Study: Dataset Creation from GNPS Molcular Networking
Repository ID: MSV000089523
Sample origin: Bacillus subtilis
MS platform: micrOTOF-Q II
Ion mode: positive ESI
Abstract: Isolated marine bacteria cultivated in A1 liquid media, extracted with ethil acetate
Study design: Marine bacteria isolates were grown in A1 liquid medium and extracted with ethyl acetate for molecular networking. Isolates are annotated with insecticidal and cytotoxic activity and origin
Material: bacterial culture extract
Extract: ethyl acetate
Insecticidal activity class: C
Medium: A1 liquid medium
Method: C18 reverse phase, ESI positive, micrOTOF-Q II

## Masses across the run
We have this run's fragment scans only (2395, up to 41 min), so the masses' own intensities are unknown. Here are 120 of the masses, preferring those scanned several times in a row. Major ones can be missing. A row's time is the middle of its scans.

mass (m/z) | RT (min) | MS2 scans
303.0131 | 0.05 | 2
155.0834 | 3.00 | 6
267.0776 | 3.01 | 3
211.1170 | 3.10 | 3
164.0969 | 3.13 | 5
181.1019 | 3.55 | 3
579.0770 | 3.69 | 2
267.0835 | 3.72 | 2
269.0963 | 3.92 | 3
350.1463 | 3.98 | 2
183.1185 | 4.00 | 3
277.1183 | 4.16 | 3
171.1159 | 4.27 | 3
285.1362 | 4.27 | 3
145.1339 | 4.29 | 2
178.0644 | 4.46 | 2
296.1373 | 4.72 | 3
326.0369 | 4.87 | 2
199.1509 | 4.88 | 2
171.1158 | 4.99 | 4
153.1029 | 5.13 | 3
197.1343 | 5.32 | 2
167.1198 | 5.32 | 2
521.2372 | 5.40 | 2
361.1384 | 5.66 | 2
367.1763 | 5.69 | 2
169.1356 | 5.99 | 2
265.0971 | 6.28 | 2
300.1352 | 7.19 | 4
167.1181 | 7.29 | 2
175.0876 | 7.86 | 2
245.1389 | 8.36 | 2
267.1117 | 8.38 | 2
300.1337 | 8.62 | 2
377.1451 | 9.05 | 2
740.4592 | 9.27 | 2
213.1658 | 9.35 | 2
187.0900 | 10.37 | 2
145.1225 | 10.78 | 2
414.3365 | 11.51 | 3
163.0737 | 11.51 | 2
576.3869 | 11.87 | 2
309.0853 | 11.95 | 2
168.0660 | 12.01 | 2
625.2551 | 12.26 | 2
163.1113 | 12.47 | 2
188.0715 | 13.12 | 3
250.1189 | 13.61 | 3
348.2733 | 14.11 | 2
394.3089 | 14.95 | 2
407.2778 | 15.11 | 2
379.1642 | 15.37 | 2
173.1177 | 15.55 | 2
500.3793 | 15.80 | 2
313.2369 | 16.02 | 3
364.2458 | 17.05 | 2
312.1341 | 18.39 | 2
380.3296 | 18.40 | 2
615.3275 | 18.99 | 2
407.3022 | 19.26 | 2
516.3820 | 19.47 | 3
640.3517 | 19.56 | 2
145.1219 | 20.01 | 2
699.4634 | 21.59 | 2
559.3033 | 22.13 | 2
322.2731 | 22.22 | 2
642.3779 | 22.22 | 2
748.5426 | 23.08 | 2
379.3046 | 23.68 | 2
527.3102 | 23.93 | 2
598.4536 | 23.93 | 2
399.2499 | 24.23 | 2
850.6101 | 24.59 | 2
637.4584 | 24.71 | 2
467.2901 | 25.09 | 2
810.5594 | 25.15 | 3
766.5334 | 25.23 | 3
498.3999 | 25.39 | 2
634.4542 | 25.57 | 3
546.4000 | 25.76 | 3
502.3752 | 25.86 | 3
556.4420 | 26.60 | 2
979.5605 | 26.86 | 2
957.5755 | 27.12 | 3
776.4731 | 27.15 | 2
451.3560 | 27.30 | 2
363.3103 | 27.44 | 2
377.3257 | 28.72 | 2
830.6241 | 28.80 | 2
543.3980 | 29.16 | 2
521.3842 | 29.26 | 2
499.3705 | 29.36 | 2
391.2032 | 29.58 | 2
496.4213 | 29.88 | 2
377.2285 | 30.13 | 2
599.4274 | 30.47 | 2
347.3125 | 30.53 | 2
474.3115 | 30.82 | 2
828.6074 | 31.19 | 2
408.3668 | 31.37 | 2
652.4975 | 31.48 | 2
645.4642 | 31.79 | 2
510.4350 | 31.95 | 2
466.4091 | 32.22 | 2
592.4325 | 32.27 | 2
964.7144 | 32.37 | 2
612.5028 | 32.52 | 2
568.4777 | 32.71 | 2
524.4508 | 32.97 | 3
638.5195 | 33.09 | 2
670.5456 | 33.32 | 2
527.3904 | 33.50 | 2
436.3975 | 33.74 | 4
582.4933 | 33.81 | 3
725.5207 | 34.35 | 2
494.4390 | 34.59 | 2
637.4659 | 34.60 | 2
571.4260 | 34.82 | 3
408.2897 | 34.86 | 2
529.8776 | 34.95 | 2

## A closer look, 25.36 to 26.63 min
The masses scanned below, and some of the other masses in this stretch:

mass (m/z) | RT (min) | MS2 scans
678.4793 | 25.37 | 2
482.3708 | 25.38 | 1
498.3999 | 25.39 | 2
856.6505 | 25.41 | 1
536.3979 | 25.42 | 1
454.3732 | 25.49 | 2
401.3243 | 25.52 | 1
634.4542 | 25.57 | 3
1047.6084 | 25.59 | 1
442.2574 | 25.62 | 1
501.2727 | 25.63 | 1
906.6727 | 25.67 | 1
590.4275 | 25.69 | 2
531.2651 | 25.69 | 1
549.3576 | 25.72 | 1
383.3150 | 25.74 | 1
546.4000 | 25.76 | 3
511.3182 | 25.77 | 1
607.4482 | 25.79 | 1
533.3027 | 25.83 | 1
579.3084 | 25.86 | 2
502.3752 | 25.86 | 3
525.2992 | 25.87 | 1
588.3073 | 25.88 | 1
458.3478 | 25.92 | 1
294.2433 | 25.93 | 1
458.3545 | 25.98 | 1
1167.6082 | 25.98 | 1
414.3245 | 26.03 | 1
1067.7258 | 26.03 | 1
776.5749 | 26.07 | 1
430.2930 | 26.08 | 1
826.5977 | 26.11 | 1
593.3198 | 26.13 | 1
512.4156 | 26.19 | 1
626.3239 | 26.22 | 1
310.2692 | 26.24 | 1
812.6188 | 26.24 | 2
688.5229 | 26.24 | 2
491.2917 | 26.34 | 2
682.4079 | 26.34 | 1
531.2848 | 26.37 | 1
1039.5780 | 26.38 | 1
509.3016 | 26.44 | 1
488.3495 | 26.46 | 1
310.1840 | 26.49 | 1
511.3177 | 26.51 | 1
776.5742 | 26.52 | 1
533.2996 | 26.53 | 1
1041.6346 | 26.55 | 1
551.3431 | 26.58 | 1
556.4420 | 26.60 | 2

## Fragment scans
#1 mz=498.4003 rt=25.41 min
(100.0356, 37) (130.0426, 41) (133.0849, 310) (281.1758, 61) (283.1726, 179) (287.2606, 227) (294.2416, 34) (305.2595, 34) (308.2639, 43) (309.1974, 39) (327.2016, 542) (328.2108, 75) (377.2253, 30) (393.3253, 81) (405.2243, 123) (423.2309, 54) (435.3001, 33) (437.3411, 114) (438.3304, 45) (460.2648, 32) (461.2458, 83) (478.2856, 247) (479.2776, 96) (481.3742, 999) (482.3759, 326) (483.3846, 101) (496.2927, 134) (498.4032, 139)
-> Likely formula C25H52O8 ([M+NH4]+, ion C25H56NO8+).
Chance of each structure for C25H52O8 [M+NH4]+: 0.49 CCCCCCCCCCCOCCOCCOCCOCCOCCOCCOCCO | 0.51 other
Fragment ions: 133.0849 = C6H13O3+ | 283.1726 = C12H27O7+ | 327.2016 = C14H31O8+ | 437.3411 = C23H49O7+ loss of C2H7NO | 481.3742 = C25H53O8+ loss of NH3 | 498.4032 = precursor

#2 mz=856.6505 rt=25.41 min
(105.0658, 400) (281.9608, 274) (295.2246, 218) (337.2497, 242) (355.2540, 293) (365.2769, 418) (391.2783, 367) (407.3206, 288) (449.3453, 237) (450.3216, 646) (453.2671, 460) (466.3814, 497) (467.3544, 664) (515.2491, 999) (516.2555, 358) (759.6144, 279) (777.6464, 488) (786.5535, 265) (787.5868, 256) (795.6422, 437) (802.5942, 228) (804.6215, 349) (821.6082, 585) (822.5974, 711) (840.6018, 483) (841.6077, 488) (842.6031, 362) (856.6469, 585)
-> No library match. No confident formula. Precursor loses H2O + NH3 to 821.6082.

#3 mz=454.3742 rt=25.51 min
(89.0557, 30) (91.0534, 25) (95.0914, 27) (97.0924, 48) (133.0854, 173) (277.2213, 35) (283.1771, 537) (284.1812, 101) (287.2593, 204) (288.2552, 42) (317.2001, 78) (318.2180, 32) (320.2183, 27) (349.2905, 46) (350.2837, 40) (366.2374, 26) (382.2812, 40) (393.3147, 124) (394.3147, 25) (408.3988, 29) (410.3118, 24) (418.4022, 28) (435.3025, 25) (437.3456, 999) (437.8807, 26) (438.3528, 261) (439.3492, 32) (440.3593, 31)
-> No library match. No confident formula. Precursor loses NH3 to 437.3456.

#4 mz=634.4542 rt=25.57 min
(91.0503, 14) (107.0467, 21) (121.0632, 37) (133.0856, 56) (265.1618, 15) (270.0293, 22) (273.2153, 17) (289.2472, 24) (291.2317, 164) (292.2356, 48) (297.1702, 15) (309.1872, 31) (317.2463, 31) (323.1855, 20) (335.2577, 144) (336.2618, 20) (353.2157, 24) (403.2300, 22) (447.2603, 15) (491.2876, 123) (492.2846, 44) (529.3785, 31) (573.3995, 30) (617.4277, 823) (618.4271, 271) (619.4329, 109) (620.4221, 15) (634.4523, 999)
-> Likely Nonoxynol-9, CCCCCCCCCc1ccc(OCCOCCOCCOCCOCCOCCOCCOCCOCCO)cc1 or a close isomer (C33H60O10, [M+NH4]+).
Chance of each structure for C33H60O10 [M+NH4]+: 0.39 Nonoxynol-9, CCCCCCCCCc1ccc(OCCOCCOCCOCCOCCOCCOCCOCCOCCO)cc1 | 0.08 CCC(C)CCC(CC)c1ccc(OCCOCCOCCOCCOCCOCCOCCOCCOCCO)cc1 | 0.07 CCC(C)CC(C)(CC)c1ccc(OCCOCCOCCOCCOCCOCCOCCOCCOCCO)cc1 | 0.03 CCCCCCC(C)(C)c1ccc(OCCOCCOCCOCCOCCOCCOCCOCCOCCO)cc1 | 0.43 other
Fragment ions: 121.0632 = C8H9O+ | 133.0856 = C6H13O3+ | 291.2317 = C19H31O2+ | 335.2577 = C21H35O3+ | 491.2876 = C24H43O10+ | 617.4277 = C33H61O10+ loss of NH3 | 634.4523 = precursor

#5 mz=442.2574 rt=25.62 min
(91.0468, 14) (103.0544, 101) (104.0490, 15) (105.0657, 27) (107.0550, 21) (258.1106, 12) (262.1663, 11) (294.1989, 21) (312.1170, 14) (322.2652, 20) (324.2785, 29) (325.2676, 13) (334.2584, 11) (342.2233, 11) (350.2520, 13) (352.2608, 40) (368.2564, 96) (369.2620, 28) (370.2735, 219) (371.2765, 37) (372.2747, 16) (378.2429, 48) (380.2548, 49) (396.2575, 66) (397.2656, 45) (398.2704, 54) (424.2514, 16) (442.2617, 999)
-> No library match. No confident formula. Precursor loses C2H2O3 to 368.2564. Low-mass fragments fit 103.0544 C8H7+.

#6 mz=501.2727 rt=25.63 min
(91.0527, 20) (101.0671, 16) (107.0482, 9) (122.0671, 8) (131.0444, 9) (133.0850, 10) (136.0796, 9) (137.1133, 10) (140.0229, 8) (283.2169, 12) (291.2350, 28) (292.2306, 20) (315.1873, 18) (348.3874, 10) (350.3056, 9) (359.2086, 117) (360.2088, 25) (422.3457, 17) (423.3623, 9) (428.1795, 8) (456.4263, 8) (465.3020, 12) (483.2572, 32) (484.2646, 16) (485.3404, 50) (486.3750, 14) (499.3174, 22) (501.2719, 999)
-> Likely formula C29H38N2O4 ([M+Na]+, ion C29H38N2NaO4+). This ion alone may not settle the call.
Fragment ions: 107.0482 = C7H7O+ | 283.2169 = C19H27N2+ | 315.1873 = C22H23N2+ | 428.1795 = C25H27NNaO4+ loss of C4H11N | 483.2572 = C29H36N2NaO3+ loss of H2O | 501.2719 = precursor

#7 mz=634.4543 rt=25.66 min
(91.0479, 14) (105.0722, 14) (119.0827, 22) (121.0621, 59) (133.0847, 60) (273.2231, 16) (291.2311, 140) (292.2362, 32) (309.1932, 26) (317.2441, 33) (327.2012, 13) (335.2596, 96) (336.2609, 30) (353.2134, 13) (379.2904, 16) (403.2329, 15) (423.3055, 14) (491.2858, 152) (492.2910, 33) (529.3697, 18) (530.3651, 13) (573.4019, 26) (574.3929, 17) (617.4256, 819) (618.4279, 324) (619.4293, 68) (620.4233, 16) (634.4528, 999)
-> Likely Nonoxynol-9, CCCCCCCCCc1ccc(OCCOCCOCCOCCOCCOCCOCCOCCOCCO)cc1 or a close isomer (C33H60O10, [M+NH4]+).
Chance of each structure for C33H60O10 [M+NH4]+: 0.40 Nonoxynol-9, CCCCCCCCCc1ccc(OCCOCCOCCOCCOCCOCCOCCOCCOCCO)cc1 | 0.08 CCC(C)CCC(CC)c1ccc(OCCOCCOCCOCCOCCOCCOCCOCCOCCO)cc1 | 0.07 CCC(C)CC(C)(CC)c1ccc(OCCOCCOCCOCCOCCOCCOCCOCCOCCO)cc1 | 0.03 CCCCCCC(C)(C)c1ccc(OCCOCCOCCOCCOCCOCCOCCOCCOCCO)cc1 | 0.42 other
Fragment ions: 133.0847 = C6H13O3+ | 291.2311 = C19H31O2+ | 317.2441 = C21H33O2+ | 491.2858 = C24H43O10+ | 617.4256 = C33H61O10+ loss of NH3 | 634.4528 = precursor

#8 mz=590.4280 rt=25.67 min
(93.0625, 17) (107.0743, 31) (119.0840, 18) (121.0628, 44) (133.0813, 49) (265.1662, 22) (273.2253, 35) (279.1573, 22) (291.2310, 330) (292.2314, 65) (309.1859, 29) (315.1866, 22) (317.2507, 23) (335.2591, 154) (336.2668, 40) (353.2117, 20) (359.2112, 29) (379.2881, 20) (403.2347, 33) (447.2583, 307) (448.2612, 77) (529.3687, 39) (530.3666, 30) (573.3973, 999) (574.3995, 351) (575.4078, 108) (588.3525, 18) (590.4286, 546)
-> Tentative composition C31H60NO9+.
Chance of each structure for C31H56O9 [M+NH4]+: 0.13 CCCCCCCCCc1ccc(OCCOCCOCCOCCOCCOCCOCCOCCO)cc1 | 0.07 CCCCCCC(C)(C)c1ccc(OCCOCCOCCOCCOCCOCCOCCOCCO)cc1 | 0.80 other
Fragment ions: 121.0628 = C8H9O+ | 291.2310 = C19H31O2+ | 447.2583 = C22H39O9+ | 573.3973 = C31H57O9+ loss of NH3 | 590.4286 = precursor

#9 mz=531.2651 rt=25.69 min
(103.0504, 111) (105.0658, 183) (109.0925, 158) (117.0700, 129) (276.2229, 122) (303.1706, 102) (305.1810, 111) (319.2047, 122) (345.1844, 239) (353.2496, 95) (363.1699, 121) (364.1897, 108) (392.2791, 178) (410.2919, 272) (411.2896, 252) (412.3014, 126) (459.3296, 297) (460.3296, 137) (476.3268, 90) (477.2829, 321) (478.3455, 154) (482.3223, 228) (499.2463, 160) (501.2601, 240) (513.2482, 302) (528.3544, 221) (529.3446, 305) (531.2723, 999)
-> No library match. No confident formula. Precursor loses H2O to 513.2482. Low-mass fragments fit 117.0700 C9H9+.

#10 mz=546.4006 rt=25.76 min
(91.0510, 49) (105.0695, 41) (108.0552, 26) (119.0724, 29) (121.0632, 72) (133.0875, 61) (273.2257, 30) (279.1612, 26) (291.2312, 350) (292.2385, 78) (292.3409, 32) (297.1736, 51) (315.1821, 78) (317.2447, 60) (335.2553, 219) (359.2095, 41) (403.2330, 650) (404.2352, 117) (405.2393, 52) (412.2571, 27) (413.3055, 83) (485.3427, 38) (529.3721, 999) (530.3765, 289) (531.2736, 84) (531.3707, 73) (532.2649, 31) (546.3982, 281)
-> Likely formula C29H52O8 ([M+NH4]+, ion C29H56NO8+).
Chance of each structure for C29H52O8 [M+NH4]+: 0.08 CCCCCCC(C)(C)c1ccc(OCCOCCOCCOCCOCCOCCOCCO)cc1 | 0.05 CCCCCCCCCc1ccc(OCCOCCOCCOCCOCCOCCOCCO)cc1 | 0.87 other
Fragment ions: 105.0695 = C8H9+ | 121.0632 = C8H9O+ | 291.2312 = C19H31O2+ | 315.1821 = C16H27O6+ | 403.2330 = C20H35O8+ | 413.3055 = C27H41O3+ | 529.3721 = C29H53O8+ loss of NH3 | 546.3982 = precursor

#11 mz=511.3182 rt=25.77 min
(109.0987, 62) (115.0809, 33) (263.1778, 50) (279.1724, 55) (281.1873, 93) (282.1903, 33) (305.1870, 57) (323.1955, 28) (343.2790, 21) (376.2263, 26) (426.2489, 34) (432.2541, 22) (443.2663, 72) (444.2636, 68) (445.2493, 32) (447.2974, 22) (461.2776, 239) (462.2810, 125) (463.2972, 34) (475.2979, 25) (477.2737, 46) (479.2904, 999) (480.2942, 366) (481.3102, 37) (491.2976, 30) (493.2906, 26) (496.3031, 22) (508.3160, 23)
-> Tentative composition C30H43N2O5+.
Fragment ions: 263.1778 = C20H23+ | 279.1724 = C20H23O+ | 443.2663 = C29H35N2O2+ | 461.2776 = C29H37N2O3+ | 477.2737 = C29H37N2O4+ | 479.2904 = C29H39N2O4+ loss of CH4O

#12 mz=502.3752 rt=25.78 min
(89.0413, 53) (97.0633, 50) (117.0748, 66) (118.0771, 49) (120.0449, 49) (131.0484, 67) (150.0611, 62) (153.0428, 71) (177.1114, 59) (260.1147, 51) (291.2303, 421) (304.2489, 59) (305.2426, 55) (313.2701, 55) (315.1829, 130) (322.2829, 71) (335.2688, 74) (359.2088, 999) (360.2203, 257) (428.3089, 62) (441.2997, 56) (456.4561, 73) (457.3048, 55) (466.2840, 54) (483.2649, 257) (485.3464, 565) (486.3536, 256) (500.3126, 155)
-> The ion is C27H52NO7+. This scan alone may not settle the call.

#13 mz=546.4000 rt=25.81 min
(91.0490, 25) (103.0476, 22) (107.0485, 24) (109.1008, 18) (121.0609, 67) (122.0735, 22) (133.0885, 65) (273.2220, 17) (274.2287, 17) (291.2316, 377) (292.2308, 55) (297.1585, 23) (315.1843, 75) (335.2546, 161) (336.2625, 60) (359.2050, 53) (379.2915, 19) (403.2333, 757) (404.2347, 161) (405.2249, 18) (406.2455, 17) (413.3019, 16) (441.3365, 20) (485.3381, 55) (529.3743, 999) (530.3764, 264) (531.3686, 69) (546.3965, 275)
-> Likely formula C29H52O8 ([M+NH4]+, ion C29H56NO8+). Likely class: Benzene and substituted derivatives.
Chance of each structure for C29H52O8 [M+NH4]+: 0.08 CCCCCCC(C)(C)c1ccc(OCCOCCOCCOCCOCCOCCOCCO)cc1 | 0.05 CCCCCCCCCc1ccc(OCCOCCOCCOCCOCCOCCOCCO)cc1 | 0.87 other
Fragment ions: 291.2316 = C19H31O2+ | 359.2050 = C18H31O7+ | 403.2333 = C20H35O8+ | 529.3743 = C29H53O8+ loss of NH3 | 546.3965 = precursor

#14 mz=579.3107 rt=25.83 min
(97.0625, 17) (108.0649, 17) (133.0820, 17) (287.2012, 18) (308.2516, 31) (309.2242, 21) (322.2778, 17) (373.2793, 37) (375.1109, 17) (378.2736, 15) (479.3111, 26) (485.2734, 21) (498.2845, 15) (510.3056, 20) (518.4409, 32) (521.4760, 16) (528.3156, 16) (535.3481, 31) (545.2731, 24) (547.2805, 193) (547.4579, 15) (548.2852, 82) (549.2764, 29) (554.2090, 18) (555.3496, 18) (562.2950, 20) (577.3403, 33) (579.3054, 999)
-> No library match. No confident formula. Precursor loses CH4O to 547.2805. Low-mass fragments fit 108.0649 C3H10NO3+.

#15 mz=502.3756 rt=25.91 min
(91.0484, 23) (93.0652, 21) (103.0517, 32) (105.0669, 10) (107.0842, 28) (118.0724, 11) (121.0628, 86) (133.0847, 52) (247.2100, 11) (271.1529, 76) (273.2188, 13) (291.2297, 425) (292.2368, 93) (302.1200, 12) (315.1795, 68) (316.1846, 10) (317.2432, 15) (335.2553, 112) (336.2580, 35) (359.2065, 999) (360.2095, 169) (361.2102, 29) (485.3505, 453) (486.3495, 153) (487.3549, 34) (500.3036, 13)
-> Likely formula C27H48O7 ([M+NH4]+, ion C27H52NO7+).

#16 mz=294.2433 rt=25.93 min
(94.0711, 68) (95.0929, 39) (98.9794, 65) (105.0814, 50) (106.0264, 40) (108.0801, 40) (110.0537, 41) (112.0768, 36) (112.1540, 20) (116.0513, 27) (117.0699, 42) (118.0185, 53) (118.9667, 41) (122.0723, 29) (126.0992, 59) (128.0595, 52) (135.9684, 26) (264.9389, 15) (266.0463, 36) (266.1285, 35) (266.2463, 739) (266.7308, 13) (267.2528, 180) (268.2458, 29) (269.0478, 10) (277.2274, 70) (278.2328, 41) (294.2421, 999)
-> Tentative composition C18H32NO2+.
Fragment ions: 108.0801 = C7H10N+ | 112.0768 = C6H10NO+ | 117.0699 = C9H9+ | 266.2463 = C17H32NO+ loss of CO | 294.2421 = precursor

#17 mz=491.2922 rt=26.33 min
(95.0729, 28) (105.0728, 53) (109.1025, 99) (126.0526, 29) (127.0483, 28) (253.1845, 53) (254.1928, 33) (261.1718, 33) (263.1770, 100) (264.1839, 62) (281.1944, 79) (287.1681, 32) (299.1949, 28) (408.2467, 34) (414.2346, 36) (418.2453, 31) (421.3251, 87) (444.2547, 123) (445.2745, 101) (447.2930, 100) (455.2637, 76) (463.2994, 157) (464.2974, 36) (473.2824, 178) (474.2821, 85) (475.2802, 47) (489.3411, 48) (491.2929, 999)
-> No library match. Ranked ion formulas (unconfirmed): C27H43N2O4S+, score 0.10. Precursor loses H2O to 473.2824.

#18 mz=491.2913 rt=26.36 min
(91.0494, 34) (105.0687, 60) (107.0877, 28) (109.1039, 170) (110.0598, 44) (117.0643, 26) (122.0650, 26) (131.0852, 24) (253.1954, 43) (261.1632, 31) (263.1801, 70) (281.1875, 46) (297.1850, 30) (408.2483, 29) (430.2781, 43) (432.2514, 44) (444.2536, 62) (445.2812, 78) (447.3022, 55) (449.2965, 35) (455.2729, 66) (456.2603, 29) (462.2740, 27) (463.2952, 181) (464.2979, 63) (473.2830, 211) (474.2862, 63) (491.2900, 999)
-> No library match. No confident formula. Precursor loses CO to 463.2952, CO2 to 447.3022, CH2O2 to 445.2812. Low-mass fragments fit 131.0852 C10H11+.

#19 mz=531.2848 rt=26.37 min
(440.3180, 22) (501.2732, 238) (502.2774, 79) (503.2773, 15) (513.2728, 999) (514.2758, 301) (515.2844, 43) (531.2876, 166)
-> Likely formula C30H40N2O5 ([M+Na]+, ion C30H40N2NaO5+). This ion alone may not settle the call.
Fragment ions: 501.2732 = C29H38N2NaO4+ loss of CH2O | 513.2728 = C30H38N2NaO4+ loss of H2O

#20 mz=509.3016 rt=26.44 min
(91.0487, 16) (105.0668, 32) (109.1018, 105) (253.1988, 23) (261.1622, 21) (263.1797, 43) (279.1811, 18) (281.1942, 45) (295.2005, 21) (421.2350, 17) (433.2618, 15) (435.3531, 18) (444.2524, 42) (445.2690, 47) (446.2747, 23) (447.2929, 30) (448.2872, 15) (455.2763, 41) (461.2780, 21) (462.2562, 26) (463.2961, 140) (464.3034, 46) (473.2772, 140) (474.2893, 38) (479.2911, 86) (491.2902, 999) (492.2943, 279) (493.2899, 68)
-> Appears at about the same time as scan 19, and together they fit one molecule, C30H40N2O5, as [M+Na]+ there and [M+H]+ here. So this ion is probably C30H41N2O5+.
Chance of each structure for C30H40N2O5 [M+H]+: 0.14 CCC1CC2CC3C=CC=CC(=O)NCCC(O)C4C(=O)C(=C(O)C=CC=CCC3C2C1C)C(=O)N4C | 0.86 other
Fragment ions: 109.1018 = C8H13+ | 263.1797 = C20H23+ | 444.2524 = C29H34NO3+ | 455.2763 = C28H39O5+ loss of C2H2N2 | 463.2961 = C29H39N2O3+ loss of CH2O2 | 473.2772 = C30H37N2O3+ loss of 2 H2O | 479.2911 = C29H39N2O4+ loss of CH2O | 491.2902 = C30H39N2O4+ loss of H2O

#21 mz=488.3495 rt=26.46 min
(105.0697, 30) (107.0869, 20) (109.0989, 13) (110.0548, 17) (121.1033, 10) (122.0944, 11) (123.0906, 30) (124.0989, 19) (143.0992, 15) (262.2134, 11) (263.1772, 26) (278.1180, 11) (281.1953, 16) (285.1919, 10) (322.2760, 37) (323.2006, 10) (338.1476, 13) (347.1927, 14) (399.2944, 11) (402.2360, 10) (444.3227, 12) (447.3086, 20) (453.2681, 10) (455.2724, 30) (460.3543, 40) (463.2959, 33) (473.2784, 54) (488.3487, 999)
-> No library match. No confident formula. Precursor loses CO to 460.3543. Low-mass fragments fit 105.0697 C8H9+.

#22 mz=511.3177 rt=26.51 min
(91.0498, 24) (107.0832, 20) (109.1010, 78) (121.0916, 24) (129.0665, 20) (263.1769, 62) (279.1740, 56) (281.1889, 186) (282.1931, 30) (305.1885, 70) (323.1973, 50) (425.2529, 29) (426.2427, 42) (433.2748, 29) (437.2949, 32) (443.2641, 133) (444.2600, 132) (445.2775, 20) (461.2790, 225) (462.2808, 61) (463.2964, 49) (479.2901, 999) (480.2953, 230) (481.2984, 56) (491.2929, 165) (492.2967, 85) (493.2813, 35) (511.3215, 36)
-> Tentative composition C30H43N2O5+.
Fragment ions: 109.1010 = C8H13+ | 279.1740 = C20H23O+ | 281.1889 = C20H25O+ | 305.1885 = C22H25O+ | 426.2427 = C29H32NO2+ | 461.2790 = C29H37N2O3+ | 463.2964 = C29H39N2O3+ loss of CH4O2 | 479.2901 = C29H39N2O4+ loss of CH4O

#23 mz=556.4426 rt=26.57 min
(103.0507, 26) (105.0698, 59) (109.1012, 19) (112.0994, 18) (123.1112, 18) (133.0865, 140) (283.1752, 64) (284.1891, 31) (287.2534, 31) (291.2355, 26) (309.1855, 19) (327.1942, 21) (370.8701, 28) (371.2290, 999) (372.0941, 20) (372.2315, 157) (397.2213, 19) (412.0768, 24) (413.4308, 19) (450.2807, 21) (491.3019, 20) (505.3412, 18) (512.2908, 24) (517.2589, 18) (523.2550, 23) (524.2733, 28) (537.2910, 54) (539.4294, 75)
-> Likely formula C28H58O9 ([M+NH4]+, ion C28H62NO9+). Likely class: Organooxygen compounds.
Chance of each structure for C28H58O9 [M+NH4]+: 0.47 Octaethylene glycol monododecyl ether, CCCCCCCCCCCCOCCOCCOCCOCCOCCOCCOCCOCCO | 0.09 CC(C)CC(C)CC(CC(C)C)OCCOCCOCCOCCOCCOCCOCCOCCO | 0.44 other
Fragment ions: 105.0698 = C8H9+ | 133.0865 = C6H13O3+ | 283.1752 = C12H27O7+ | 371.2290 = C16H35O9+

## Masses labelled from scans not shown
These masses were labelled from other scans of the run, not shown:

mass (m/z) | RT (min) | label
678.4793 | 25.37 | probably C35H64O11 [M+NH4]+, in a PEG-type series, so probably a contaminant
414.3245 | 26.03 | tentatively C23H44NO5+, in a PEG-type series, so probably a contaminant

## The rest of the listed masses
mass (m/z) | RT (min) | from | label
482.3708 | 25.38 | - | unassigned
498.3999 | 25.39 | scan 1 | probably C25H52O8 [M+NH4]+, in a PEG-type series, so probably a contaminant
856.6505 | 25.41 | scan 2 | unassigned
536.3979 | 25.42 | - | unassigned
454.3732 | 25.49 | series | likely a PEG-type polymer or detergent, in a series 44.026 Da apart in neutral mass
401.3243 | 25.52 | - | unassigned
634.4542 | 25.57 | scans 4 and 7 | likely Nonoxynol-9 or an isomer, C33H60O10 [M+NH4]+, usually a lab contaminant
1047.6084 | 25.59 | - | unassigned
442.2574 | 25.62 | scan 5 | unassigned
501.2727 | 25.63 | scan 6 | probably C29H38N2O4 [M+Na]+
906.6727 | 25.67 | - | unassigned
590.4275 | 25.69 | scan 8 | tentatively C31H60NO9+, in a PEG-type series, so probably a contaminant
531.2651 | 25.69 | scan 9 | unassigned
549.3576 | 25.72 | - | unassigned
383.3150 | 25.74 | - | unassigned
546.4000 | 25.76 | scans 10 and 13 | probably C29H52O8 [M+NH4]+, in a PEG-type series, so probably a contaminant
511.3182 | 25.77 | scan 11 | tentatively C30H43N2O5+
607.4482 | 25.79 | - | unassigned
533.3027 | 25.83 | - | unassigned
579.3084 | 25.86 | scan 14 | unassigned
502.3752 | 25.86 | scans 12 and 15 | probably C27H48O7 [M+NH4]+, in a PEG-type series, so probably a contaminant
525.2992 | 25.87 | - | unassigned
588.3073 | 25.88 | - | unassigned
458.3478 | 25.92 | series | likely a PEG-type polymer or detergent, in a series 44.026 Da apart in neutral mass
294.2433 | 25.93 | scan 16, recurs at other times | tentatively C18H32NO2+ (perhaps background, or a peak's tail)
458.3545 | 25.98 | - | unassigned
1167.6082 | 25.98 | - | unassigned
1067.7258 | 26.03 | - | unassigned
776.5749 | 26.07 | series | likely a PEG-type polymer or detergent, in a series 44.026 Da apart in neutral mass
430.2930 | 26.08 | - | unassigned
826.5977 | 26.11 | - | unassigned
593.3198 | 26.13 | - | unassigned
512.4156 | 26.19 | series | likely a PEG-type polymer or detergent, in a series 44.026 Da apart in neutral mass
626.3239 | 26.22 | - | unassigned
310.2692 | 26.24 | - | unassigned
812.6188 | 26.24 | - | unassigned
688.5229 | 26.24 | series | likely a PEG-type polymer or detergent, in a series 44.026 Da apart in neutral mass
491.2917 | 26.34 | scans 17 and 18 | unassigned
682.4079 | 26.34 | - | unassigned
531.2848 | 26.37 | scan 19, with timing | probably [M+Na]+ of the molecule that gives 509.3016 (C30H40N2O5)
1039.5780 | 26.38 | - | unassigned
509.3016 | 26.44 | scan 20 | probably C30H40N2O5 [M+H]+
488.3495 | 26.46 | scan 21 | unassigned
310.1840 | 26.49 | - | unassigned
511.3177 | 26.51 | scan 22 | tentatively C30H43N2O5+
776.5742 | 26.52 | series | likely a PEG-type polymer or detergent, in a series 44.026 Da apart in neutral mass
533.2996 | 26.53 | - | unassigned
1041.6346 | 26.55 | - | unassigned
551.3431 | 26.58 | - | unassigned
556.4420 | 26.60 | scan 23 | probably C28H58O9 [M+NH4]+, in a PEG-type series, so probably a contaminant

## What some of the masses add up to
- At 26.44 min, 2 masses probably come from one molecule, C30H40N2O5: 509.3016 [M+H]+ and 531.2848 [M+Na]+.